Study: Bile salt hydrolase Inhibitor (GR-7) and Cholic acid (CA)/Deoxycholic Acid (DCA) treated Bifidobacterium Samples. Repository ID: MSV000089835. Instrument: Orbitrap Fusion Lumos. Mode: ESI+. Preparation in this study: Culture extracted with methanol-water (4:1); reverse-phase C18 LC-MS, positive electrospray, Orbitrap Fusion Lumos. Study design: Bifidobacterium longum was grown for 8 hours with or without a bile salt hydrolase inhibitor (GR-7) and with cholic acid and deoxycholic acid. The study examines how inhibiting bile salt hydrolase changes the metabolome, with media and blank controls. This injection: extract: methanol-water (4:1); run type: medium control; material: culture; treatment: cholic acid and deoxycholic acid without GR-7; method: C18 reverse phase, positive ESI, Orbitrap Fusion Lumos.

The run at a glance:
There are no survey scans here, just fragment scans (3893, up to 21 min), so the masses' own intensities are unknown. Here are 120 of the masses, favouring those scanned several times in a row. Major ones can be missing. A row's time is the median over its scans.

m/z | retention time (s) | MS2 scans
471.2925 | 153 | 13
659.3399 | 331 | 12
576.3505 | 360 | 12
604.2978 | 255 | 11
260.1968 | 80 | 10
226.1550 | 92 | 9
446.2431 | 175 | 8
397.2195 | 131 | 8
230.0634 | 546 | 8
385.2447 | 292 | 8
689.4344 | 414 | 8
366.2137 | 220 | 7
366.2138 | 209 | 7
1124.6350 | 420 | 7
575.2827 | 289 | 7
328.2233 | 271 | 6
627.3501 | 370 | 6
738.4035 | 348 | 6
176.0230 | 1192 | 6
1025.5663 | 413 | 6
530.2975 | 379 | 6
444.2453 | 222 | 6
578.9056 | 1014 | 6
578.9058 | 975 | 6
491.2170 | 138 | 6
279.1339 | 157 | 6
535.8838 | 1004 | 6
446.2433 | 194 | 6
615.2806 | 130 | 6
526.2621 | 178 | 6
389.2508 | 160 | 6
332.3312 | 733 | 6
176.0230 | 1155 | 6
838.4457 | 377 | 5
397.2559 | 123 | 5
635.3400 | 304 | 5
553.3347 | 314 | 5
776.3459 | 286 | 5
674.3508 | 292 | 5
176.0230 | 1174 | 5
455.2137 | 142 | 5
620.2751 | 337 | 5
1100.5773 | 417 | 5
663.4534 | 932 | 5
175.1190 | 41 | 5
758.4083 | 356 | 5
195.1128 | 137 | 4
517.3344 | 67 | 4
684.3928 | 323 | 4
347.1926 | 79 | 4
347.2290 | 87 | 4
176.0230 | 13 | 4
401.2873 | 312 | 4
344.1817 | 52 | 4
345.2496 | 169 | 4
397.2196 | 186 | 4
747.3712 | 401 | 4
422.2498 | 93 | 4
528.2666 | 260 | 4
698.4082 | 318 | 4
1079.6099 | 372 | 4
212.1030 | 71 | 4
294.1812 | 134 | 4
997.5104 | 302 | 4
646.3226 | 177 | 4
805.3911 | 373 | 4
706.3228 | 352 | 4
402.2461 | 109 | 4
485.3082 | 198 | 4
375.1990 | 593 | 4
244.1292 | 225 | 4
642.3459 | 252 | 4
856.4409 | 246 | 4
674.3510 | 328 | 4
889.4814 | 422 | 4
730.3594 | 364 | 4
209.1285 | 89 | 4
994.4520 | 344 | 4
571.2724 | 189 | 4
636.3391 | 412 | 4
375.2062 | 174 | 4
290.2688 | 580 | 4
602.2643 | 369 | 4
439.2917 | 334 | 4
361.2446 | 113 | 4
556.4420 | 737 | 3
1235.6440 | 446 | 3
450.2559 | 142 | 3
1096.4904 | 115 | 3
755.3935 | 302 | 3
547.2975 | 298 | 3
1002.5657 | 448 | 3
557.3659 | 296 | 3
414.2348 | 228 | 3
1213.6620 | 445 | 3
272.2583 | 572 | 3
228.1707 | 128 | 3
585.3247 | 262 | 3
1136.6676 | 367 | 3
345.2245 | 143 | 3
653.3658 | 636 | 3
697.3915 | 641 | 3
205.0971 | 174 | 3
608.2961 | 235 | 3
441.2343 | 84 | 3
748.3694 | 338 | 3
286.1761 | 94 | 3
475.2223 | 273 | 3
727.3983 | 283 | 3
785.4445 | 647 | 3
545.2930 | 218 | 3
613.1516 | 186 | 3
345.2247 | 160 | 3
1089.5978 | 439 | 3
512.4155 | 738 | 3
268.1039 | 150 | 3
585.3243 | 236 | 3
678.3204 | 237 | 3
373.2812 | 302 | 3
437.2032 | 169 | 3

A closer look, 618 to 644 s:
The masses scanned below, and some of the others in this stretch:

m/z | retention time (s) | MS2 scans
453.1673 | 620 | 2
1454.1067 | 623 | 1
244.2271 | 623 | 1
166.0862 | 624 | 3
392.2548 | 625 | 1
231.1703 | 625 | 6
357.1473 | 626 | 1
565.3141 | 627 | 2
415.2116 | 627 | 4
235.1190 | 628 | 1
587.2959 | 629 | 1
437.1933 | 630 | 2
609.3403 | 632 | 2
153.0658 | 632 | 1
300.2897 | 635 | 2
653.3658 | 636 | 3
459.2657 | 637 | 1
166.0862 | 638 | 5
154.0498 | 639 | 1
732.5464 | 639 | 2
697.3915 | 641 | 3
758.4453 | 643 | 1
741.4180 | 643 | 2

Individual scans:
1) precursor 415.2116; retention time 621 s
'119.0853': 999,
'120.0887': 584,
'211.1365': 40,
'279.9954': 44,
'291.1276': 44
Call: Tentative composition C24H31O6+. Estimated probability 0.76.
Fragment ions:
m/z 119.0853 C9H11+

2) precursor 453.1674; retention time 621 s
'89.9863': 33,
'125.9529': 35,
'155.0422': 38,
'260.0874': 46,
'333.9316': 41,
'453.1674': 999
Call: Tentative composition C24H30KO6+. Another ion of the same compound would help confirm this.

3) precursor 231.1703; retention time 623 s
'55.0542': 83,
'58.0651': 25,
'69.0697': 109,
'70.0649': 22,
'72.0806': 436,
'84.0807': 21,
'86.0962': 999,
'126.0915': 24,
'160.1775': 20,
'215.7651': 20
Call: [M+H]+ of C11H22N2O3; a weak lead is H-Ile-Val-OH, CCC(C)C(N)C(=O)NC(C(=O)O)C(C)C or something close to it. Estimated probability 0.56. Likely class: Carboxylic acids and derivatives.
Ranked candidates for C11H22N2O3 [M+H]+:
0.29 H-Ile-Val-OH, CCC(C)C(N)C(=O)NC(C(=O)O)C(C)C
0.06 Leucylvaline, CC(C)CC(N)C(=O)NC(C(=O)O)C(C)C
0.65 not listed
Fragment ions:
m/z 86.0962 C5H12N+
m/z 72.0806 C4H10N+
m/z 69.0697 C5H9+
m/z 55.0542 C4H7+

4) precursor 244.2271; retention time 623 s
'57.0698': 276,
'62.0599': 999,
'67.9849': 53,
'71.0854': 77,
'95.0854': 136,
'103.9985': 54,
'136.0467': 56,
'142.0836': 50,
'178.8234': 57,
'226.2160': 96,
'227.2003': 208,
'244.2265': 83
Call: [M+H]+ of N-lauroylethanolamine (C14H29NO2); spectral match. CCCCCCCCCCCC(=O)NCCO In shorthand, NAE 12:0. Branching and double-bond position are not determined by this spectrum. Belongs to Organonitrogen compounds.
Fragment ions:
m/z 244.2265 precursor
m/z 227.2003 C14H27O2+ (loss of NH3)
m/z 226.2160 C14H28NO+ (loss of H2O)
m/z 95.0854 C7H11+
m/z 71.0854 C5H11+
m/z 62.0599 C2H8NO+
m/z 57.0698 C4H9+

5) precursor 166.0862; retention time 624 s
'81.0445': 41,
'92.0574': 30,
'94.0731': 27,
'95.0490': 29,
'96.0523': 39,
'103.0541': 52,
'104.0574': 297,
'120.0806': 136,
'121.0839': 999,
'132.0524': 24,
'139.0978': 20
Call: Ion formula C9H12NO2+; adduct and structure open. Some main peaks are unassigned, so the spectrum may be mixed.

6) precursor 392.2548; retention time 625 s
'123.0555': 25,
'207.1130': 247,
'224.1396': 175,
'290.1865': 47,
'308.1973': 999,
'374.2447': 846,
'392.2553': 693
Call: Likely formula C21H33N3O4 ([M+H]+, ion C21H34N3O4+). Estimated probability 0.98. Likely class: Benzene and substituted derivatives.
Ranked candidates for C21H33N3O4 [M+H]+:
0.04 CC(C)(C)C(=O)Nc1cc(NC(=O)C(C)(C)C)c(O)c(NC(=O)C(C)(C)C)c1 (in silico)
0.04 CC(C)CC(=O)Nc1cc(NC(=O)CC(C)C)c(O)c(NC(=O)CC(C)C)c1 (in silico)
0.03 CCCCC(=O)Nc1cc(NC(=O)CCCC)c(O)c(NC(=O)CCCC)c1 (in silico)
0.89 not listed
Fragment ions:
m/z 392.2553 precursor
m/z 308.1973 C16H26N3O3+ (loss of C5H8O)
m/z 290.1865 C16H24N3O2+
m/z 224.1396 C11H18N3O2+
m/z 207.1130 C11H15N2O2+

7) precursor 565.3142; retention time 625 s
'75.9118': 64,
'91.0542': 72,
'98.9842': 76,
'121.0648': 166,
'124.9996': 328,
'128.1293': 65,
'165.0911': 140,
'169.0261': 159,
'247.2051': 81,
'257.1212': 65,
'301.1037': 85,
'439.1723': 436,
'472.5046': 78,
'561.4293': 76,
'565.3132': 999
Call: [M+H]+ of C27H49O10P; best candidate, uncertain: CCCCCCCCCc1ccccc1OCCOCCOCCOCCOCCOCCOP(=O)(O)O. Estimated probability 0.66.
Ranked candidates for C27H49O10P [M+H]+:
0.66 CCCCCCCCCc1ccccc1OCCOCCOCCOCCOCCOCCOP(=O)(O)O
0.34 not listed
Fragment ions:
m/z 565.3132 precursor
m/z 439.1723 C18H32O10P+
m/z 301.1037 C10H22O8P+
m/z 247.2051 C17H27O+
m/z 169.0261 C4H10O5P+
m/z 165.0911 C10H13O2+
m/z 124.9996 C2H6O4P+
m/z 121.0648 C8H9O+
m/z 98.9842 H4O4P+
m/z 91.0542 C7H7+

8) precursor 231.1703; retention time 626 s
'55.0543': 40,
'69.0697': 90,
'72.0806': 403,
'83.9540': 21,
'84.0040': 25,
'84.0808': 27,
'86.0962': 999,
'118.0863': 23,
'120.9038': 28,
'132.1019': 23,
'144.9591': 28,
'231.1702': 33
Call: [M+H]+ of C11H22N2O3; a weak lead is H-Ile-Val-OH, CCC(C)C(N)C(=O)NC(C(=O)O)C(C)C or something close to it. Estimated probability 0.57. Likely class: Carboxylic acids and derivatives.
Ranked candidates for C11H22N2O3 [M+H]+:
0.29 H-Ile-Val-OH, CCC(C)C(N)C(=O)NC(C(=O)O)C(C)C
0.06 Leucylvaline, CC(C)CC(N)C(=O)NC(C(=O)O)C(C)C
0.65 not listed
Fragment ions:
m/z 231.1702 precursor
m/z 86.0962 C5H12N+
m/z 72.0806 C4H10N+
m/z 69.0697 C5H9+
m/z 55.0543 C4H7+

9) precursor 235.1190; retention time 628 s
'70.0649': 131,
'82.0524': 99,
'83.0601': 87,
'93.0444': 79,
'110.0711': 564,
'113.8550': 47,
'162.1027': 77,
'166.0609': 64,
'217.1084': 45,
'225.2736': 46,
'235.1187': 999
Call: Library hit: Cyclo(his-pro); C11H14N4O2; [M+H]+; O=C1NC(Cc2cnc[nH]2)C(=O)N2CCCC12. Class: Carboxylic acids and derivatives.
Fragment ions:
m/z 235.1187 precursor
m/z 217.1084 C11H13N4O+ (loss of H2O)
m/z 166.0609 C7H8N3O2+ (loss of C4H7N)
m/z 162.1027 C9H12N3+ (loss of C2H3NO2)
m/z 110.0711 C5H8N3+
m/z 93.0444 C5H5N2+
m/z 83.0601 C4H7N2+
m/z 70.0649 C4H8N+

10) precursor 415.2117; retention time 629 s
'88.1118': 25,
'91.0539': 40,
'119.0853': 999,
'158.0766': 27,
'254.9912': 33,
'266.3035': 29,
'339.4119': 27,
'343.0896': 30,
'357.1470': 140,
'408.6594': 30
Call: Ion formula C24H31O6+; adduct and structure open. Estimated probability 0.98.
Fragment ions:
m/z 119.0853 C9H11+
m/z 91.0539 C7H7+

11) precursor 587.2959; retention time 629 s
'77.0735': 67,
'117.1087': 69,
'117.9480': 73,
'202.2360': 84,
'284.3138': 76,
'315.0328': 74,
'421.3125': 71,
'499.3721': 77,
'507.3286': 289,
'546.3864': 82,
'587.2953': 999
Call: Comes out with scan 7, and the two masses fit one molecule, C27H49O10P, as [M+H]+ there and [M+Na]+ here. That would make the ion C27H49NaO10P+.

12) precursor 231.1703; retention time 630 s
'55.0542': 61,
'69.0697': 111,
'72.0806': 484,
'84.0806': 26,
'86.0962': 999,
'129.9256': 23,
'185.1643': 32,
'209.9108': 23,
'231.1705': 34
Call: [M+H]+ of C11H22N2O3; a weak lead is H-Ile-Val-OH, CCC(C)C(N)C(=O)NC(C(=O)O)C(C)C or something close to it. Estimated probability 0.57. Likely class: Carboxylic acids and derivatives.
Ranked candidates for C11H22N2O3 [M+H]+:
0.29 H-Ile-Val-OH, CCC(C)C(N)C(=O)NC(C(=O)O)C(C)C
0.06 Leucylvaline, CC(C)CC(N)C(=O)NC(C(=O)O)C(C)C
0.65 not listed
Fragment ions:
m/z 231.1705 precursor
m/z 86.0962 C5H12N+
m/z 72.0806 C4H10N+
m/z 69.0697 C5H9+
m/z 55.0542 C4H7+

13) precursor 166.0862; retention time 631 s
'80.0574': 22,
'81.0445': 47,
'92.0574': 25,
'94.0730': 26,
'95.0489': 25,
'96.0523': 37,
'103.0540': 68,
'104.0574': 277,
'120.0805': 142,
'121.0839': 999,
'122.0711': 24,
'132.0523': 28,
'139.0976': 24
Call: Ion formula C9H12NO2+; adduct and structure open. Some main peaks are unassigned, so the spectrum may be mixed.

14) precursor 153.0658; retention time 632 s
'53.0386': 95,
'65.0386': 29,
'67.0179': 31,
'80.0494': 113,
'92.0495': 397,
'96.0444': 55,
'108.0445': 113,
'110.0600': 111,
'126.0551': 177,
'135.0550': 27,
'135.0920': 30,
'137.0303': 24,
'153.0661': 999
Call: [M+H]+ of C7H8N2O2, probably N1-Methyl-4-pyridone-3-carboxamide, Cn1ccc(=O)c(C(N)=O)c1. Estimated probability 0.76. Likely class: Pyridines and derivatives.
Ranked candidates for C7H8N2O2 [M+H]+:
0.76 N1-Methyl-4-pyridone-3-carboxamide, Cn1ccc(=O)c(C(N)=O)c1
0.19 N1-Methyl-2-pyridone-5-carboxamide, Cn1cc(C(N)=O)ccc1=O
0.05 not listed
Fragment ions:
m/z 153.0661 precursor
m/z 135.0550 C7H7N2O+ (loss of H2O)
m/z 126.0551 C6H8NO2+ (loss of HCN)
m/z 110.0600 C6H8NO+ (loss of HNCO)
m/z 108.0445 C6H6NO+ (loss of CH3NO)
m/z 96.0444 C5H6NO+ (loss of C2H3NO)
m/z 92.0495 C6H6N+ (loss of CH3NO2)
m/z 80.0494 C5H6N+ (loss of C2H3NO2)
m/z 67.0179 C4H3O+ (loss of C3H6N2O)
m/z 65.0386 C5H5+ (loss of C2H4N2O2)
m/z 53.0386 C4H5+

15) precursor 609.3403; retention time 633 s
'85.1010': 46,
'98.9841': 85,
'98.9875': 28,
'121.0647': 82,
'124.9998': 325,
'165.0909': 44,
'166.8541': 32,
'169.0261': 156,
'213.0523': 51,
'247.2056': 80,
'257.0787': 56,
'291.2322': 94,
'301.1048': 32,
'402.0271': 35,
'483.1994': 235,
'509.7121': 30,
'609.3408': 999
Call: Tentative formulas, best first: C29H54O11P+, score 0.52; C34H50NaO8+, score 0.16. If right, neutral C29H53O11P, [M+H]+. Under C29H54O11P+: assigned product ions: 483.1994 C20H36O11P+, 301.1048 C10H22O8P+, 291.2322 C19H31O2+, 257.0787 C8H18O7P+, 247.2056 C17H27O+, 213.0523 C6H14O6P+, 169.0261 C4H10O5P+, 165.0909 C10H13O2+, 124.9998 C2H6O4P+, 121.0647 C8H9O+, 98.9841 H4O4P+, 85.1010 C6H13+.

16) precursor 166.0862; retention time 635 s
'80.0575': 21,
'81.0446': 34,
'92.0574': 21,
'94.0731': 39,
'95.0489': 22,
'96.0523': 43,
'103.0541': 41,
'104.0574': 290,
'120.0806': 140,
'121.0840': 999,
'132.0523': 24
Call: Ion formula C9H12NO2+; adduct and structure open. Some main peaks are unassigned, so the spectrum may be mixed.

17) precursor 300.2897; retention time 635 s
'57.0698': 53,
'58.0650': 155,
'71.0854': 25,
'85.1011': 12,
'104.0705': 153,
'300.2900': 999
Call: Ion formula C18H38NO2+; adduct and structure open. Estimated probability 1.00.
Ranked candidates:
0.06 laurcetium, CCCCCCCCCCCC[N+](C)(C)CC(=O)OCC as [M]+
0.04 carboxymethyl-dimethyl-tetradecylazanium, CCCCCCCCCCCCCC[N+](C)(C)CC(=O)O as [M+H]+
0.90 not listed
Fragment ions:
m/z 300.2900 precursor
m/z 104.0705 C4H10NO2+
m/z 85.1011 C6H13+
m/z 71.0854 C5H11+
m/z 58.0650 C3H8N+
m/z 57.0698 C4H9+

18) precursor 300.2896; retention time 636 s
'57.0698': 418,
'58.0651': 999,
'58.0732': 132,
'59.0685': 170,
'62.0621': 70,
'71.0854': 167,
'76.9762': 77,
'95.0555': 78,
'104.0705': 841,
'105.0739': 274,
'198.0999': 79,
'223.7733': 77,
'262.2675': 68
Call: Ion formula C18H38NO2+; adduct and structure open. Estimated probability 1.00.
Ranked candidates:
0.06 laurcetium, CCCCCCCCCCCC[N+](C)(C)CC(=O)OCC as [M]+
0.04 carboxymethyl-dimethyl-tetradecylazanium, CCCCCCCCCCCCCC[N+](C)(C)CC(=O)O as [M+H]+
0.90 not listed
Fragment ions:
m/z 104.0705 C4H10NO2+
m/z 71.0854 C5H11+
m/z 58.0651 C3H8N+
m/z 57.0698 C4H9+

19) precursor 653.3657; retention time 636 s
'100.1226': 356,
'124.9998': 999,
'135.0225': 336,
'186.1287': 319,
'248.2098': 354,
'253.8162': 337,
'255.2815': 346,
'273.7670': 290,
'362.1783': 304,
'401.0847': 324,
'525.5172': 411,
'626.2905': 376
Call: Tentative composition C31H58O12P+. A better scan would help confirm this. Some main peaks are unassigned, so the spectrum may be mixed.

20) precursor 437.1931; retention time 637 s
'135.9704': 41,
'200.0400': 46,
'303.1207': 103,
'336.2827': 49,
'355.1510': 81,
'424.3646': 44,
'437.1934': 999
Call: Likely formula C24H30O6 ([M+Na]+, ion C24H30NaO6+). Estimated probability 0.78.
Fragment ions:
m/z 437.1934 precursor
m/z 355.1510 C19H24NaO5+ (loss of C5H6O)
m/z 303.1207 C15H20NaO5+

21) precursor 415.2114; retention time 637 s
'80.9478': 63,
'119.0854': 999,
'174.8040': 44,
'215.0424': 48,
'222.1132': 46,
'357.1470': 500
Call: Appears at about the same time as scan 20, and the two masses fit one molecule, C24H30O6, as [M+Na]+ there and [M+H]+ here. The ion is then C24H31O6+.
Fragment ions:
m/z 119.0854 C9H11+

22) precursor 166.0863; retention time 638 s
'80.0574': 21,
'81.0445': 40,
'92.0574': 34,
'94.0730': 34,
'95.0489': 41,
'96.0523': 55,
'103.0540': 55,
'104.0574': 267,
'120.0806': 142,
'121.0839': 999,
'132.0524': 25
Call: Ion formula C9H12NO2+; adduct and structure open. Some main peaks are unassigned, so the spectrum may be mixed.

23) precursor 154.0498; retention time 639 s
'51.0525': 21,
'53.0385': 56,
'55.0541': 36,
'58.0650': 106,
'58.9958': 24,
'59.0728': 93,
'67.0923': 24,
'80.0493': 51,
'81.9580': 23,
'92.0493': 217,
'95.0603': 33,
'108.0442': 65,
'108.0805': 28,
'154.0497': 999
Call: Likely formula C7H7NO3 ([M+H]+, ion C7H8NO3+). Estimated probability 0.91.
Fragment ions:
m/z 154.0497 precursor
m/z 108.0442 C6H6NO+ (loss of CH2O2)
m/z 92.0493 C6H6N+ (loss of CH2O3)
m/z 80.0493 C5H6N+ (loss of C2H2O3)
m/z 55.0541 C4H7+ (loss of C3HNO3)
m/z 53.0385 C4H5+

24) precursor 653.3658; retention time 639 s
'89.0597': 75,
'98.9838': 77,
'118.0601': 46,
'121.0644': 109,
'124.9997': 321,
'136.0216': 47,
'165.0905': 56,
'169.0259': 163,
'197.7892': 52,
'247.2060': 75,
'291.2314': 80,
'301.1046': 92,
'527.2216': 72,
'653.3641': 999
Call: [M+H]+ of C31H57O12P; a weak lead is CCCCCCCCCc1ccc(OCCOCCOCCOCCOCCOCCOCCOCCOP(=O)(O)O)cc1 or something close to it. Estimated probability 0.51.
Ranked candidates for C31H57O12P [M+H]+:
0.34 CCCCCCCCCc1ccc(OCCOCCOCCOCCOCCOCCOCCOCCOP(=O)(O)O)cc1
0.10 CCCCCCCCCc1ccccc1OCCOCCOCCOCCOCCOCCOCCOCCOP(=O)(O)O
0.56 not listed
Fragment ions:
m/z 653.3641 precursor
m/z 301.1046 C10H22O8P+
m/z 291.2314 C19H31O2+
m/z 247.2060 C17H27O+
m/z 169.0259 C4H10O5P+
m/z 165.0905 C10H13O2+
m/z 124.9997 C2H6O4P+
m/z 121.0644 C8H9O+
m/z 98.9838 H4O4P+
m/z 89.0597 C4H9O2+

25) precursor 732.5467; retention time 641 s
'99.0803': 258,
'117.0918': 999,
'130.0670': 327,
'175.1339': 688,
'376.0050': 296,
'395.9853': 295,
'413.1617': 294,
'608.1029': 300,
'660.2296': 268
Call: Tentative composition C36H78NO13+. A better scan would help confirm this.

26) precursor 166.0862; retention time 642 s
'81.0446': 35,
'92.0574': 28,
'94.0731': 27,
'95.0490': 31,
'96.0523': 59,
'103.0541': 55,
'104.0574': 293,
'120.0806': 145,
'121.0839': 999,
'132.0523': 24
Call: Ion formula C9H12NO2+; adduct and structure open. Some main peaks are unassigned, so the spectrum may be mixed.

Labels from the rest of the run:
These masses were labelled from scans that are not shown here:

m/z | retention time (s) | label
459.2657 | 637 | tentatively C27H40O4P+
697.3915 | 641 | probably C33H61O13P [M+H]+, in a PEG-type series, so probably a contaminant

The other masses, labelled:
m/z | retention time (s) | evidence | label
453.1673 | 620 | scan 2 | tentatively C24H30KO6+
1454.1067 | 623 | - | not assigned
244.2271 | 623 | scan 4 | putatively N-lauroylethanolamine or an isomer, C14H29NO2 [M+H]+
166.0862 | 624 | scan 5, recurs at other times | probably C9H12NO2+ (the spectrum may be mixed) (perhaps background, or a peak's tail)
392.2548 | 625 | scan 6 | probably C21H33N3O4 [M+H]+
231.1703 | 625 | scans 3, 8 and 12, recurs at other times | tentatively H-Ile-Val-OH or an isomer, C11H22N2O3 [M+H]+ (perhaps background, or a peak's tail)
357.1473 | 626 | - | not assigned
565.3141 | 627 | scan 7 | tentatively CCCCCCCCCc1ccccc1OCCOCCOCCOCCOCCOCCOP(=O)(O)O, C27H49O10P [M+H]+, usually a lab contaminant
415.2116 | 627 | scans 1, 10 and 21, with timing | probably [M+H]+ of the molecule that gives 437.1933 (C24H30O6)
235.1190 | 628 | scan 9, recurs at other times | putatively Cyclo(his-pro), C11H14N4O2 [M+H]+ (perhaps background, or a peak's tail)
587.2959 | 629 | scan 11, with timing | probably [M+Na]+ of the molecule that gives 565.3141 (C27H49O10P), usually a lab contaminant
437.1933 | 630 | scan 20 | probably C24H30O6 [M+Na]+
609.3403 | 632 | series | likely an ethoxylated polymer, in a series 44.026 Da apart in neutral mass
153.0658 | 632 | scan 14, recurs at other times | likely N1-Methyl-4-pyridone-3-carboxamide, C7H8N2O2 [M+H]+ (perhaps background, or a peak's tail)
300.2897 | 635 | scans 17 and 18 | C18H38NO2+
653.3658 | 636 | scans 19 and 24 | tentatively CCCCCCCCCc1ccc(OCCOCCOCCOCCOCCOCCOCCOCCOP(=O)(O)O)cc1 or an isomer, C31H57O12P [M+H]+, usually a lab contaminant
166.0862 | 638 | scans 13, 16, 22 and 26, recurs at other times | probably C9H12NO2+ (the spectrum may be mixed) (perhaps background, or a peak's tail)
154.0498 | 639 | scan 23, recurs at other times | probably C7H7NO3 [M+H]+ (perhaps background, or a peak's tail)
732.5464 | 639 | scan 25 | tentatively C36H78NO13+
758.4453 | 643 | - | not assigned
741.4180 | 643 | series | likely an ethoxylated polymer, in a series 44.026 Da apart in neutral mass

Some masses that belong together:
- At 627 s, 2 masses probably come from one molecule, tentatively CCCCCCCCCc1ccccc1OCCOCCOCCOCCOCCOCCOP(=O)(O)O (C27H49O10P), usually a lab contaminant: 565.3141 [M+H]+ and 587.2959 [M+Na]+.
- At 630 s, 2 masses probably come from one molecule, C24H30O6: 437.1933 [M+Na]+ and 415.2116 [M+H]+.